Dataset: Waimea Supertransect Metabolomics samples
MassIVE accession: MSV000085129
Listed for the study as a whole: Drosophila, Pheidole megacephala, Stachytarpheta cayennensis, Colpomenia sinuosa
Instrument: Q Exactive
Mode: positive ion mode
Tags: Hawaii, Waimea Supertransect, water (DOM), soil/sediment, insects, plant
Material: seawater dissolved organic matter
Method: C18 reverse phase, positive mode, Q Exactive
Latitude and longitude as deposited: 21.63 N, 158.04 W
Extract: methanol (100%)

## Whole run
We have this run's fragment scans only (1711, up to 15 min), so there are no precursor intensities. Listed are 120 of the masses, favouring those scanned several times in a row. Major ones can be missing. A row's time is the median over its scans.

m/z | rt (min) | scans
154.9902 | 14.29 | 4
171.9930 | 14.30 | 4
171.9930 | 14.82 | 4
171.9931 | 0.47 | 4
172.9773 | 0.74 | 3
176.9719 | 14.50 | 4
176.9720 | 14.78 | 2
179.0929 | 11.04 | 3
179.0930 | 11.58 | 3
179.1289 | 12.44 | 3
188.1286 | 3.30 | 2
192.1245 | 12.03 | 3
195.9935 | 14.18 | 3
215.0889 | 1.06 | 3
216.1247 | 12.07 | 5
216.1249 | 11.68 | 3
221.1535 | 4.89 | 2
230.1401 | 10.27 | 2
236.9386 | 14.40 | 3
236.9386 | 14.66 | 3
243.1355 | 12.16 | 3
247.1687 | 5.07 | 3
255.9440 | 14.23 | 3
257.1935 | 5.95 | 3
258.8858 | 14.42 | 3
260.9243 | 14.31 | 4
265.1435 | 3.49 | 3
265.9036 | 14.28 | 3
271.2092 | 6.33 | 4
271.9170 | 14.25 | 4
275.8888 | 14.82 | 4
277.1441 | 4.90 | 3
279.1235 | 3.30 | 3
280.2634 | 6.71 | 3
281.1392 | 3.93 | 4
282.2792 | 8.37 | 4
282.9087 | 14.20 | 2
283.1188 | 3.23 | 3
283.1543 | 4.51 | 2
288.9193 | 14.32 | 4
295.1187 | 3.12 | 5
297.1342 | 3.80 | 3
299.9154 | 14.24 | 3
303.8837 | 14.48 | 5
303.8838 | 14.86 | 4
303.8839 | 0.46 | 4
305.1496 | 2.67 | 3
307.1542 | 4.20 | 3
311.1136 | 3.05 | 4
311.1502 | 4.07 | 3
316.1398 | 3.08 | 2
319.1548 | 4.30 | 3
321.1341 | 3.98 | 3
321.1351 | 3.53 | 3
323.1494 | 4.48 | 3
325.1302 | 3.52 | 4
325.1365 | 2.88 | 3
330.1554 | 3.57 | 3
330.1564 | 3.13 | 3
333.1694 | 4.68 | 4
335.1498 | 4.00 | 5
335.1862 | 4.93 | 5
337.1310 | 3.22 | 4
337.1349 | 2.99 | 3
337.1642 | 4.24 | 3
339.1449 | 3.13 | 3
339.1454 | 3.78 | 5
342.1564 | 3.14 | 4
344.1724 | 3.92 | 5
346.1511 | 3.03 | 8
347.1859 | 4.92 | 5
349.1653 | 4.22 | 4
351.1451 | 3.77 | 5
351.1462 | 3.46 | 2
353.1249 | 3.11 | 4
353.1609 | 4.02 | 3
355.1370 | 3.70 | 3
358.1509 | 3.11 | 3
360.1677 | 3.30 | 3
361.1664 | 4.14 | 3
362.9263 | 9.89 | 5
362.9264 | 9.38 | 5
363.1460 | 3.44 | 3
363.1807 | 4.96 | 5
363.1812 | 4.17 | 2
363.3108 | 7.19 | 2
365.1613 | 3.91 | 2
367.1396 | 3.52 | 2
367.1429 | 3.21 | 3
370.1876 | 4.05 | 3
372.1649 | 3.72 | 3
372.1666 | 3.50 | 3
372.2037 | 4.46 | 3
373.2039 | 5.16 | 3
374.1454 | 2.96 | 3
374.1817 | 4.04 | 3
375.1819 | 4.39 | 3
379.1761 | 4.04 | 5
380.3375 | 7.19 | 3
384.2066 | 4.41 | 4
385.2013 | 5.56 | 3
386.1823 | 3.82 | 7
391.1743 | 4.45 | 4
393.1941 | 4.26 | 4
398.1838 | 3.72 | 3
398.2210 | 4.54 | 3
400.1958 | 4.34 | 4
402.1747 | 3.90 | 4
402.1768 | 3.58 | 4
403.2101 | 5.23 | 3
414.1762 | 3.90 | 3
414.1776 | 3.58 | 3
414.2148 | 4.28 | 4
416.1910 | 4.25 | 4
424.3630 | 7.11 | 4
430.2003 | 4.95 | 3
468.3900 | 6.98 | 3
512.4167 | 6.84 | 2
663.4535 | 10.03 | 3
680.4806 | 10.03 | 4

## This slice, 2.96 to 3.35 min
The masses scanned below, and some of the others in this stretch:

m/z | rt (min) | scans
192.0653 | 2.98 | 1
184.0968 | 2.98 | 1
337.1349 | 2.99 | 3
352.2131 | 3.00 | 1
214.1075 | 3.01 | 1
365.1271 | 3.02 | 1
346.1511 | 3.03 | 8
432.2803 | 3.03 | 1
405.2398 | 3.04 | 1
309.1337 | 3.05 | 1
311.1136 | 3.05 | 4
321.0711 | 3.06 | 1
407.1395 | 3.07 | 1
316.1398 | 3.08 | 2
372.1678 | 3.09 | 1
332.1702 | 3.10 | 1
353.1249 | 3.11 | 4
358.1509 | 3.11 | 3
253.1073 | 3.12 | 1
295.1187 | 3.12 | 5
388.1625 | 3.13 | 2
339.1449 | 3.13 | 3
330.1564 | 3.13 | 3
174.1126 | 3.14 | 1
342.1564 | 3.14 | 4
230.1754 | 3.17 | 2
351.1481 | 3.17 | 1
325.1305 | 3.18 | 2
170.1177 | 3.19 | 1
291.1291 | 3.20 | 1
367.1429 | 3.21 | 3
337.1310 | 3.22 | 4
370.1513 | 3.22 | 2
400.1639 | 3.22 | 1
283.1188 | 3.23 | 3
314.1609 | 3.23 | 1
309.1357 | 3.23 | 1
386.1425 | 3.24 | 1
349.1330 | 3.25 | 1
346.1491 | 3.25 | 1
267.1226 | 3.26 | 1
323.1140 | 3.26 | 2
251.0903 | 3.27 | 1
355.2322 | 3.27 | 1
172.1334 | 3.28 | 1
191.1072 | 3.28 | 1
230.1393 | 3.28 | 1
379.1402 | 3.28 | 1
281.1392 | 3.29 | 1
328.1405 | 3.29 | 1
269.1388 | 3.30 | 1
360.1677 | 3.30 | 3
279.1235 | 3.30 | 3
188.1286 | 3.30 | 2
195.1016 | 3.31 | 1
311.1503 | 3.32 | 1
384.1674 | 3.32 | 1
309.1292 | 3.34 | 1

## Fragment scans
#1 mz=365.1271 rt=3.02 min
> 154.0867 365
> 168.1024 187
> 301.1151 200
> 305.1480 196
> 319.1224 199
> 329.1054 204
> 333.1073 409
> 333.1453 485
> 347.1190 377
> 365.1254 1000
Tentative composition C18H22ClN2O4+. (p = 0.61).
Fragment ions: 365.1254 = precursor | 347.1190 = C18H20ClN2O3+ (H2O lost) | 329.1054 = C18H18ClN2O2+ (2 H2O lost) | 319.1224 = C17H20ClN2O2+ (CH2O2 lost) | 168.1024 = C9H14NO2+ (C9H8ClNO2 lost) | 154.0867 = C8H12NO2+
Ranked candidates for C18H21ClN2O4 [M+H]+: COCC1CCCN1C(=O)c1onc(-c2ccc(Cl)cc2)c1C(C)O (0.38) | COCC1CCCN1C(=O)c1c(-c2ccc(Cl)cc2)noc1C(C)O (0.17) | none of these (0.45)

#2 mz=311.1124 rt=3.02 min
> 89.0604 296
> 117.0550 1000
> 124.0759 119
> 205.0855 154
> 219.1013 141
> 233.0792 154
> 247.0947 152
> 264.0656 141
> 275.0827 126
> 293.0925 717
Fragments with one fitting formula: 117.0550 C5H9O3+, 89.0604 C4H9O2+. Commonly read as 89.0604 (polyethylene glycol unit), though other structures fit. Formula: undetermined. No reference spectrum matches.

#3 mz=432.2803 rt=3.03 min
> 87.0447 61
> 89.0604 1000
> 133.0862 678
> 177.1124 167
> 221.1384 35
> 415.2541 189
[M+NH4]+ of C18H38O10, probably Nonaethylene glycol, OCCOCCOCCOCCOCCOCCOCCOCCOCCO. (p = 0.87). Likely class: Organooxygen compounds.
Fragment ions: 415.2541 = C18H39O10+ (NH3 lost) | 177.1124 = C8H17O4+ | 133.0862 = C6H13O3+ | 89.0604 = C4H9O2+ | 87.0447 = C4H7O2+
Ranked candidates for C18H38O10 [M+NH4]+: Nonaethylene glycol, OCCOCCOCCOCCOCCOCCOCCOCCOCCO (0.87) | none of these (0.13)

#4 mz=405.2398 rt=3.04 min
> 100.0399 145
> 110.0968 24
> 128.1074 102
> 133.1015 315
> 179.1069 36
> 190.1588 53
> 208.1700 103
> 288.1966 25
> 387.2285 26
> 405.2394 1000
Tentative composition C22H33N2O5+. (p = 0.65).
Fragment ions: 405.2394 = precursor | 387.2285 = C22H31N2O4+ (H2O lost) | 288.1966 = C18H26NO2+ (C4H7NO3 lost) | 208.1700 = C13H22NO+ (C9H11NO4 lost) | 190.1588 = C13H20N+ | 179.1069 = C11H15O2+ | 133.1015 = C10H13+ | 128.1074 = C7H14NO+ | 110.0968 = C7H12N+ | 100.0399 = C4H6NO2+

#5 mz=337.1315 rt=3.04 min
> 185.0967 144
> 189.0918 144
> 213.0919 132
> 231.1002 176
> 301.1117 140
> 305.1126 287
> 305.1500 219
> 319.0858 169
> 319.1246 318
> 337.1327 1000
Precursor loses 2 H2O to 301.1117. Formula: undetermined. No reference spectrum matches.

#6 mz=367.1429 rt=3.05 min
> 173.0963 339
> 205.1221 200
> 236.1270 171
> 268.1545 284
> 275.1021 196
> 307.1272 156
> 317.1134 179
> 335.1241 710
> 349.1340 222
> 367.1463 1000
Tentative composition C21H20FN2O3+. A better scan would help confirm this.

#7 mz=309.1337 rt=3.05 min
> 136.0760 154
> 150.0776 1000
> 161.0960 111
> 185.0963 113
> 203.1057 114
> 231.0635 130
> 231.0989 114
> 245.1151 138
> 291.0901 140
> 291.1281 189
Tentative composition C16H21O6+.

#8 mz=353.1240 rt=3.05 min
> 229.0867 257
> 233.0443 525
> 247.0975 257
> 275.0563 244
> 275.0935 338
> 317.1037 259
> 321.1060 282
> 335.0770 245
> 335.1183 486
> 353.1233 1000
Tentative composition C17H21O8+. (p = 0.87).
Fragment ions: 353.1233 = precursor | 317.1037 = C17H17O6+ (2 H2O lost) | 275.0935 = C15H15O5+ (C2H6O3 lost) | 275.0563 = C14H11O6+ | 247.0975 = C14H15O4+ (C3H6O4 lost) | 233.0443 = C12H9O5+ (C5H12O3 lost) | 229.0867 = C14H13O3+ (C3H8O5 lost)

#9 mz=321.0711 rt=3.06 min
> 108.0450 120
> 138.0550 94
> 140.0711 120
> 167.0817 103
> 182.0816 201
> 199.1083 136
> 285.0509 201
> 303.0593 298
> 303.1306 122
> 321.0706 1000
Precursor loses 2 H2O to 285.0509. Tentative formulas, best first: C15H14FN2O3S+, score 0.80; C12H14N2NaO7+, score 0.11. The first would be C15H13FN2O3S as [M+H]+. If C15H14FN2O3S+: fragment formulas: 303.0593 C15H12FN2O2S+, 285.0509 C15H10FN2OS+, 182.0816 C9H12NO3+, 167.0817 C8H11N2O2+, 140.0711 C7H10NO2+, 138.0550 C7H8NO2+, 108.0450 C6H6NO+. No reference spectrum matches.

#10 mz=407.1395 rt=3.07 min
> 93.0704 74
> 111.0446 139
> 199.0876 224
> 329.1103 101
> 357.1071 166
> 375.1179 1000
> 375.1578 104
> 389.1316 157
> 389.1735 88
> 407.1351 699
Precursor loses H2O to 389.1316. Tentative formulas, best first: C20H21F2N2O5+, score 0.87. The first would be C20H20F2N2O5 as [M+H]+. If C20H21F2N2O5+: peaks explained: 389.1316 C20H19F2N2O4+, 375.1179 C19H17F2N2O4+, 357.1071 C19H15F2N2O3+, 329.1103 C18H15F2N2O2+, 111.0446 C6H7O2+, 93.0704 C7H9+. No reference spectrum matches.

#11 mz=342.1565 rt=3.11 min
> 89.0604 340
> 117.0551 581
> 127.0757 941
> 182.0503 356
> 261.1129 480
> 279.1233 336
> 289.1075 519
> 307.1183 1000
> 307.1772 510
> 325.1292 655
Likely calcium adduct ion: CaC12H30O8+. (p = 0.62)

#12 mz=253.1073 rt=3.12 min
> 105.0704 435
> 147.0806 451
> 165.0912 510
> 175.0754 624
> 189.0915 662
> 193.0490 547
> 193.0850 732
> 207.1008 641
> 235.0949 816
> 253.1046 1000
Precursor loses CH2O2 + H2O to 189.0915. Fragments with one fitting formula: 105.0704 C8H9+. Formula: undetermined. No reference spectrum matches.

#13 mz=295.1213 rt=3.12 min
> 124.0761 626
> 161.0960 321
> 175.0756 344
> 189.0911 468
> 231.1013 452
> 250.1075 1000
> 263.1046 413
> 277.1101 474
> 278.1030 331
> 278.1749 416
Formula: undetermined. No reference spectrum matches.

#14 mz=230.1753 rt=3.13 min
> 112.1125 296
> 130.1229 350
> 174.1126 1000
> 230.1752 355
[M+H]+ of C12H23NO3, probably Icaridin, CCC(C)OC(=O)N1CCCCC1CCO. (p = 0.81). Likely class: Piperidines.
Fragment ions: 230.1752 = precursor | 174.1126 = C8H16NO3+ (C4H8 lost) | 130.1229 = C7H16NO+ (C5H8O2 lost) | 112.1125 = C7H14N+ (C5H10O3 lost)
Ranked candidates for C12H23NO3 [M+H]+: Icaridin, CCC(C)OC(=O)N1CCCCC1CCO (0.81) | none of these (0.19)

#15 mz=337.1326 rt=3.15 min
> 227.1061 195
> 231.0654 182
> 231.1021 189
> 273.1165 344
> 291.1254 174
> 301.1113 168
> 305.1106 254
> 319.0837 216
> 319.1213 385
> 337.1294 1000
Likely calcium adduct ion: CaC17H24NO2Na+. (p = 0.57)

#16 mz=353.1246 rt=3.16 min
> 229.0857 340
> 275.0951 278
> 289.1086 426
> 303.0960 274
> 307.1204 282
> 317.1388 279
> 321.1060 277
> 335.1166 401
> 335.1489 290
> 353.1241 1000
Tentative composition C17H21O8+. A better scan would help confirm this. (p = 0.81).
Fragment ions: 353.1241 = precursor | 307.1204 = C16H19O6+ (CH2O2 lost) | 289.1086 = C16H17O5+ (CH2O2 + H2O lost) | 229.0857 = C14H13O3+ (C3H8O5 lost)

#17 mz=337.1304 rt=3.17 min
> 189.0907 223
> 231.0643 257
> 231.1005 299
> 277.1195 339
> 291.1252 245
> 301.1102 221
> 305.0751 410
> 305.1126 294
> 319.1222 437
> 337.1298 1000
Likely calcium adduct ion: CaC14H26O5Na+. (p = 0.56)

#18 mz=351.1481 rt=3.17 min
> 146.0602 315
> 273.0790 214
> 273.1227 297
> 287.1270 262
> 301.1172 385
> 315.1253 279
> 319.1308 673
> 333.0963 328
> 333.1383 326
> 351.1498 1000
Precursor loses H2O to 333.1383. Formula: undetermined. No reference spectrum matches.

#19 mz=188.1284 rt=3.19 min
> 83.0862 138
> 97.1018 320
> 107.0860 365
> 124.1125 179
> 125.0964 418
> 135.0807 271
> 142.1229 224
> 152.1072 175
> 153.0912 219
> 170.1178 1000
[M+H]+ of C9H17NO3; best candidate, uncertain: 9-amino-9-oxononanoic acid, NC(=O)CCCCCCCC(=O)O. (p = 0.53). Likely class: Fatty Acyls.
Fragment ions: 170.1178 = C9H16NO2+ (H2O lost) | 153.0912 = C9H13O2+ (H2O + NH3 lost) | 152.1072 = C9H14NO+ (2 H2O lost) | 142.1229 = C8H16NO+ (CH2O2 lost) | 135.0807 = C9H11O+ (2 H2O + NH3 lost) | 125.0964 = C8H13O+ (CH5NO2 lost) | 124.1125 = C8H14N+ (CH2O2 + H2O lost) | 107.0860 = C8H11+ | 97.1018 = C7H13+ (C2H5NO3 lost) | 83.0862 = C6H11+ (C3H7NO3 lost)
Ranked candidates for C9H17NO3 [M+H]+: 9-amino-9-oxononanoic acid, NC(=O)CCCCCCCC(=O)O (0.53) | 8-amino-7-oxononanoic acid, CC(N)C(=O)CCCCCC(=O)O (0.07) | 8-amino-2-methyl-8-oxooctanoic acid, CC(CCCCCC(N)=O)C(=O)O (0.05) | none of these (0.35)

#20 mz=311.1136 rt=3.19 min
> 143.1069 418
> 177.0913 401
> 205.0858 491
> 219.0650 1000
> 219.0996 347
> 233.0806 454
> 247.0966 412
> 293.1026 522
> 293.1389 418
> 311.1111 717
Tentative formulas, best first: C15H19O7+, score 0.65. The first would be C15H18O7 as [M+H]+. If C15H19O7+: assigned product ions: 293.1026 C15H17O6+, 247.0966 C14H15O4+, 233.0806 C13H13O4+, 219.0650 C12H11O4+, 205.0858 C12H13O3+, 177.0913 C11H13O2+, 143.1069 C8H15O2+. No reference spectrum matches.

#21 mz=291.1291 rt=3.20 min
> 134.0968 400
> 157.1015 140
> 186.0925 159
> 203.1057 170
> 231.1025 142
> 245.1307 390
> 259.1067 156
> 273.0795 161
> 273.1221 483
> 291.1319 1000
Fragments with one fitting formula: 134.0968 C9H12N+. Formula: undetermined. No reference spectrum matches.

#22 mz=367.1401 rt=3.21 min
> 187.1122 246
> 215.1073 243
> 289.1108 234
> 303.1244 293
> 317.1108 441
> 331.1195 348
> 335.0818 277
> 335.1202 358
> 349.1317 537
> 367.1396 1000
Ion C18H23O8+, likely [M+H]+ of C18H22O8; structure open. A better scan would help confirm this. (p = 0.91).
Fragment ions: 367.1396 = precursor | 349.1317 = C18H21O7+ (H2O lost) | 331.1195 = C18H19O6+ (2 H2O lost) | 303.1244 = C17H19O5+ (CH2O2 + H2O lost) | 215.1073 = C14H15O2+ (C4H8O6 lost) | 187.1122 = C13H15O+ (C5H8O7 lost)

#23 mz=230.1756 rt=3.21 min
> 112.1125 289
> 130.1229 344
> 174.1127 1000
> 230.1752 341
[M+H]+ of C12H23NO3, probably Icaridin, CCC(C)OC(=O)N1CCCCC1CCO. (p = 0.81). Likely class: Piperidines.
Fragment ions: 230.1752 = precursor | 174.1127 = C8H16NO3+ (C4H8 lost) | 130.1229 = C7H16NO+ (C5H8O2 lost) | 112.1125 = C7H14N+ (C5H10O3 lost)
Ranked candidates for C12H23NO3 [M+H]+: Icaridin, CCC(C)OC(=O)N1CCCCC1CCO (0.81) | none of these (0.19)

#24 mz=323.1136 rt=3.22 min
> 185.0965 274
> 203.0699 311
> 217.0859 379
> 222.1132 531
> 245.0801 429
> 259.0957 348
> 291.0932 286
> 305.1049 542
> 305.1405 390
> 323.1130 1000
Tentative composition C16H19O7+. (p = 0.84).
Fragment ions: 323.1130 = precursor | 305.1049 = C16H17O6+ (H2O lost) | 217.0859 = C13H13O3+ (C3H6O4 lost) | 185.0965 = C13H13O+ (C3H6O6 lost)

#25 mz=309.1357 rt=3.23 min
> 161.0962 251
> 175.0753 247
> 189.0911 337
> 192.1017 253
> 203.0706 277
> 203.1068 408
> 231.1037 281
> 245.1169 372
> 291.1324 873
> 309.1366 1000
Likely calcium adduct ion: CaC13H26O4Na+. (p = 0.61)

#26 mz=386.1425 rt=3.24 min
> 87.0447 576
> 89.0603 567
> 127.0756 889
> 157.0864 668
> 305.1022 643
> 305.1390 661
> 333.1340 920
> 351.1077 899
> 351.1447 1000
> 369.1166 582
Precursor loses NH3 to 369.1166, H2O + NH3 to 351.1077. Fragments with one fitting formula: 89.0603 C4H9O2+, 87.0447 C4H7O2+. Commonly read as 89.0603 (polyethylene glycol unit), though other structures fit. Formula: undetermined. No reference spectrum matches.

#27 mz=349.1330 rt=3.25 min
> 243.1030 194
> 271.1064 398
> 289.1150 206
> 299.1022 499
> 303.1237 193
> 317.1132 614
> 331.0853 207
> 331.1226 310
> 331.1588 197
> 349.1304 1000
Appears at about the same time as scan 22, and together they fit one molecule, C18H22O8, as [M+H]+ there and [M+H-H2O]+ here. Going by this scan only: Precursor loses H2O to 331.1226. Formula: undetermined. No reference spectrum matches.

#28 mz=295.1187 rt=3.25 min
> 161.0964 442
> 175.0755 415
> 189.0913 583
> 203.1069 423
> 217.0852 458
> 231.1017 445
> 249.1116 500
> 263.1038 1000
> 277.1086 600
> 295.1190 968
Tentative composition C15H19O6+. (p = 0.79).
Fragment ions: 295.1190 = precursor | 277.1086 = C15H17O5+ (H2O lost) | 231.1017 = C14H15O3+ (CH2O2 + H2O lost) | 203.1069 = C13H15O2+ (C2H4O4 lost) | 189.0913 = C12H13O2+ (C3H6O4 lost) | 175.0755 = C11H11O2+ (C4H8O4 lost) | 161.0964 = C11H13O+ (C4H6O5 lost)

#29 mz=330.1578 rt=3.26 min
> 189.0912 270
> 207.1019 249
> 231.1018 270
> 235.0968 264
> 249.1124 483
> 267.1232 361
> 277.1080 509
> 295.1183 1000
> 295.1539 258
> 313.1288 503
Formula: undetermined. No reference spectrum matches.

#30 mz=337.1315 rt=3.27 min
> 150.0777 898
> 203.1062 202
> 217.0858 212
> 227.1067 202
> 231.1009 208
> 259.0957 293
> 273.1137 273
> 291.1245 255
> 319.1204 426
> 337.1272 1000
Formula: undetermined. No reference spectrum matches.

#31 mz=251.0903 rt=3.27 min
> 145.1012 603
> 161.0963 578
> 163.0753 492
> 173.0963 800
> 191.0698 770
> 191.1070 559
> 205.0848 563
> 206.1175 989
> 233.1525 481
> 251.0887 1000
Ion C11H16NaO5+, likely [M+Na]+ of C11H16O5; structure open.

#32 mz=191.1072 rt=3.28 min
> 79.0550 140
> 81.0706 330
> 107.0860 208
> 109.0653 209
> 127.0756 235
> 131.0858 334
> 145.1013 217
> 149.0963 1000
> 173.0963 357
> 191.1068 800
The ion is C12H15O2+. (p = 1.00).
Fragment ions: 191.1068 = precursor | 173.0963 = C12H13O+ (H2O lost) | 149.0963 = C10H13O+ (C2H2O lost) | 145.1013 = C11H13+ (CH2O2 lost) | 131.0858 = C10H11+ (C2H4O2 lost) | 127.0756 = C7H11O2+ (C5H4 lost) | 109.0653 = C7H9O+ (C5H6O lost) | 107.0860 = C8H11+ (C4H4O2 lost) | 81.0706 = C6H9+ (C6H6O2 lost) | 79.0550 = C6H7+ (C6H8O2 lost)

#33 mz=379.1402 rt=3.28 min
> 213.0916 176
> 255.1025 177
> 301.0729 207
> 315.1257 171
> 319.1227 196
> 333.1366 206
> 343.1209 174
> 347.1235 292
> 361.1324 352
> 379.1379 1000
Ion C19H23O8+, likely [M+H]+ of C19H22O8; structure open. A better scan would help confirm this. (p = 0.70).
Fragment ions: 379.1379 = precursor | 343.1209 = C19H19O6+ (2 H2O lost) | 333.1366 = C18H21O6+ (CH2O2 lost) | 315.1257 = C18H19O5+ (CH2O2 + H2O lost) | 301.0729 = C16H13O6+ | 255.1025 = C16H15O3+ (C3H8O5 lost) | 213.0916 = C14H13O2+ (C5H10O6 lost)

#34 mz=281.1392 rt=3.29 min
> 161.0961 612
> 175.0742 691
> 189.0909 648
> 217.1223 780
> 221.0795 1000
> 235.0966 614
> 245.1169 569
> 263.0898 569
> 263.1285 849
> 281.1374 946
Formula: undetermined. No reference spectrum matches.

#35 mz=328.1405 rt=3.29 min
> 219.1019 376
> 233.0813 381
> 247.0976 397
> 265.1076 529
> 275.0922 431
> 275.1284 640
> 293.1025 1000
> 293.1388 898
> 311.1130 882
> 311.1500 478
Tentative composition C15H22NO7+. (p = 0.79).
Fragment ions: 311.1130 = C15H19O7+ (NH3 lost) | 293.1025 = C15H17O6+ (H2O + NH3 lost) | 275.0922 = C15H15O5+ (2 H2O + NH3 lost) | 265.1076 = C14H17O5+ (CH5NO2 lost) | 247.0976 = C14H15O4+ | 233.0813 = C13H13O4+ | 219.1019 = C13H15O3+ (C2H7NO4 lost)

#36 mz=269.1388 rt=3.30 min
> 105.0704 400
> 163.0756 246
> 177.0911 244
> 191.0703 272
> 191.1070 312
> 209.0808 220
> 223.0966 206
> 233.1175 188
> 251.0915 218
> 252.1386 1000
Tentative composition C14H21O5+. (p = 0.85).
Fragment ions: 233.1175 = C14H17O3+ (2 H2O lost) | 223.0966 = C12H15O4+ (C2H6O lost) | 209.0808 = C11H13O4+ (C3H8O lost) | 191.1070 = C12H15O2+ (C2H6O3 lost) | 191.0703 = C11H11O3+ | 177.0911 = C11H13O2+ (C3H8O3 lost) | 163.0756 = C10H11O2+ (C4H10O3 lost) | 105.0704 = C8H9+ (C6H12O5 lost)

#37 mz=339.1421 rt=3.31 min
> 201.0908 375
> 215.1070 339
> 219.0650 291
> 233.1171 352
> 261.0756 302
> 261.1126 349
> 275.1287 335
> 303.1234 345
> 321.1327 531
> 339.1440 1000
Ion C17H23O7+, likely [M+H]+ of C17H22O7; structure open. (p = 0.90).
Fragment ions: 339.1440 = precursor | 321.1327 = C17H21O6+ (H2O lost) | 303.1234 = C17H19O5+ (2 H2O lost) | 275.1287 = C16H19O4+ (CH2O2 + H2O lost) | 261.1126 = C15H17O4+ (C2H6O3 lost) | 261.0756 = C14H13O5+ | 233.1171 = C14H17O3+ (C3H6O4 lost) | 219.0650 = C12H11O4+ (C5H12O3 lost) | 215.1070 = C14H15O2+ (C3H8O5 lost) | 201.0908 = C13H13O2+ (C4H10O5 lost)

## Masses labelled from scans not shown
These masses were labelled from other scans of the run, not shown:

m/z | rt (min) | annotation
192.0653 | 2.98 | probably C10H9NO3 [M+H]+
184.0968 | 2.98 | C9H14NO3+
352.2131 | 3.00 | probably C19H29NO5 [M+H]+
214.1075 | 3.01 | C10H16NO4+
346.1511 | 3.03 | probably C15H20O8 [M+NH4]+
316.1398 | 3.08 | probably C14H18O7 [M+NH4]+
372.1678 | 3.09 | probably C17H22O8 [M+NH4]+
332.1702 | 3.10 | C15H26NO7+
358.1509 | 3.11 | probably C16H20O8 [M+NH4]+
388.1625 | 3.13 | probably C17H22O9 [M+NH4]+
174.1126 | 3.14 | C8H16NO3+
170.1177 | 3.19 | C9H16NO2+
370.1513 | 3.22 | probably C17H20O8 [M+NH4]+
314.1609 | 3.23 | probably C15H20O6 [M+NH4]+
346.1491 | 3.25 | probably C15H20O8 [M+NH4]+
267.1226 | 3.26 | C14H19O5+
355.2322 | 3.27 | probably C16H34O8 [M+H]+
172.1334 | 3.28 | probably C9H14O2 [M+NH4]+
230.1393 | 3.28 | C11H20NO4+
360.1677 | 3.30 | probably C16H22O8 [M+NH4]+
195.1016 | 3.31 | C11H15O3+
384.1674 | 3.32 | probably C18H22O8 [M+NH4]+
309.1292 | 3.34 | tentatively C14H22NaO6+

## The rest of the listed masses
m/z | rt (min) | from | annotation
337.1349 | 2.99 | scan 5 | unlabelled
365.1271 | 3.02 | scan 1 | tentatively C18H22ClN2O4+
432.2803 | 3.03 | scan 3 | likely Nonaethylene glycol, C18H38O10 [M+NH4]+, usually a lab contaminant
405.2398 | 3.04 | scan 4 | tentatively C22H33N2O5+
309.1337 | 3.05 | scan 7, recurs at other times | tentatively C16H21O6+ (perhaps background, or a peak's tail)
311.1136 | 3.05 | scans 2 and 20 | unlabelled
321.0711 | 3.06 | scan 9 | unlabelled
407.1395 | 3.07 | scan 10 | unlabelled
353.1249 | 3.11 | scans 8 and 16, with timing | probably [M+H-H2O]+ of the molecule that gives 388.1625 (C17H22O9)
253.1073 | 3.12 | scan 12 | unlabelled
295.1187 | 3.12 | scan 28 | tentatively C15H19O6+
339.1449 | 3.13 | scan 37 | probably C17H22O7 [M+H]+
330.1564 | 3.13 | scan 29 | unlabelled
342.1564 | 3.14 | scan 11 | probably a calcium adduct ion
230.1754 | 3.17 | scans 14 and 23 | likely Icaridin, C12H23NO3 [M+H]+
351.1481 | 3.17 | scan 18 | unlabelled
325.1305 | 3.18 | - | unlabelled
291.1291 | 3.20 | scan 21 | unlabelled
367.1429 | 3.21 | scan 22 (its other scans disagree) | probably C18H22O8 [M+H]+
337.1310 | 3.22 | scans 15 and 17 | probably a calcium adduct ion
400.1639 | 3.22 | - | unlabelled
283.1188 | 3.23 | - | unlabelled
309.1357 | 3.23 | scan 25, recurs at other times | probably a calcium adduct ion (perhaps background, or a peak's tail)
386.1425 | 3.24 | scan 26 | unlabelled
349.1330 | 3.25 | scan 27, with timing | probably [M+H-H2O]+ of the molecule that gives 367.1429 (C18H22O8)
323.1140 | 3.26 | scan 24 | tentatively C16H19O7+
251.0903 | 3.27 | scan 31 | probably C11H16O5 [M+Na]+
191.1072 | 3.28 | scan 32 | C12H15O2+
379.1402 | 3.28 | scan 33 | probably C19H22O8 [M+H]+
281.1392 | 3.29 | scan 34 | unlabelled
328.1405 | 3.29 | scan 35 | tentatively C15H22NO7+
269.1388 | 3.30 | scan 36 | tentatively C14H21O5+
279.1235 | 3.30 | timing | probably [M+H-H2O]+ of the molecule that gives 314.1609 (C15H20O6)
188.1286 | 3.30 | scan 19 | tentatively 9-amino-9-oxononanoic acid, C9H17NO3 [M+H]+
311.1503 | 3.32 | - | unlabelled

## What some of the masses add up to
- At 3.13 min, 2 masses probably come from one molecule, C17H22O9: 388.1625 [M+NH4]+ and 353.1249 [M+H-H2O]+.
- At 3.21 min, 2 masses probably come from one molecule, C18H22O8: 367.1429 [M+H]+ and 349.1330 [M+H-H2O]+.
- At 3.23 min, 2 masses probably come from one molecule, C15H20O6: 314.1609 [M+NH4]+ and 279.1235 [M+H-H2O]+.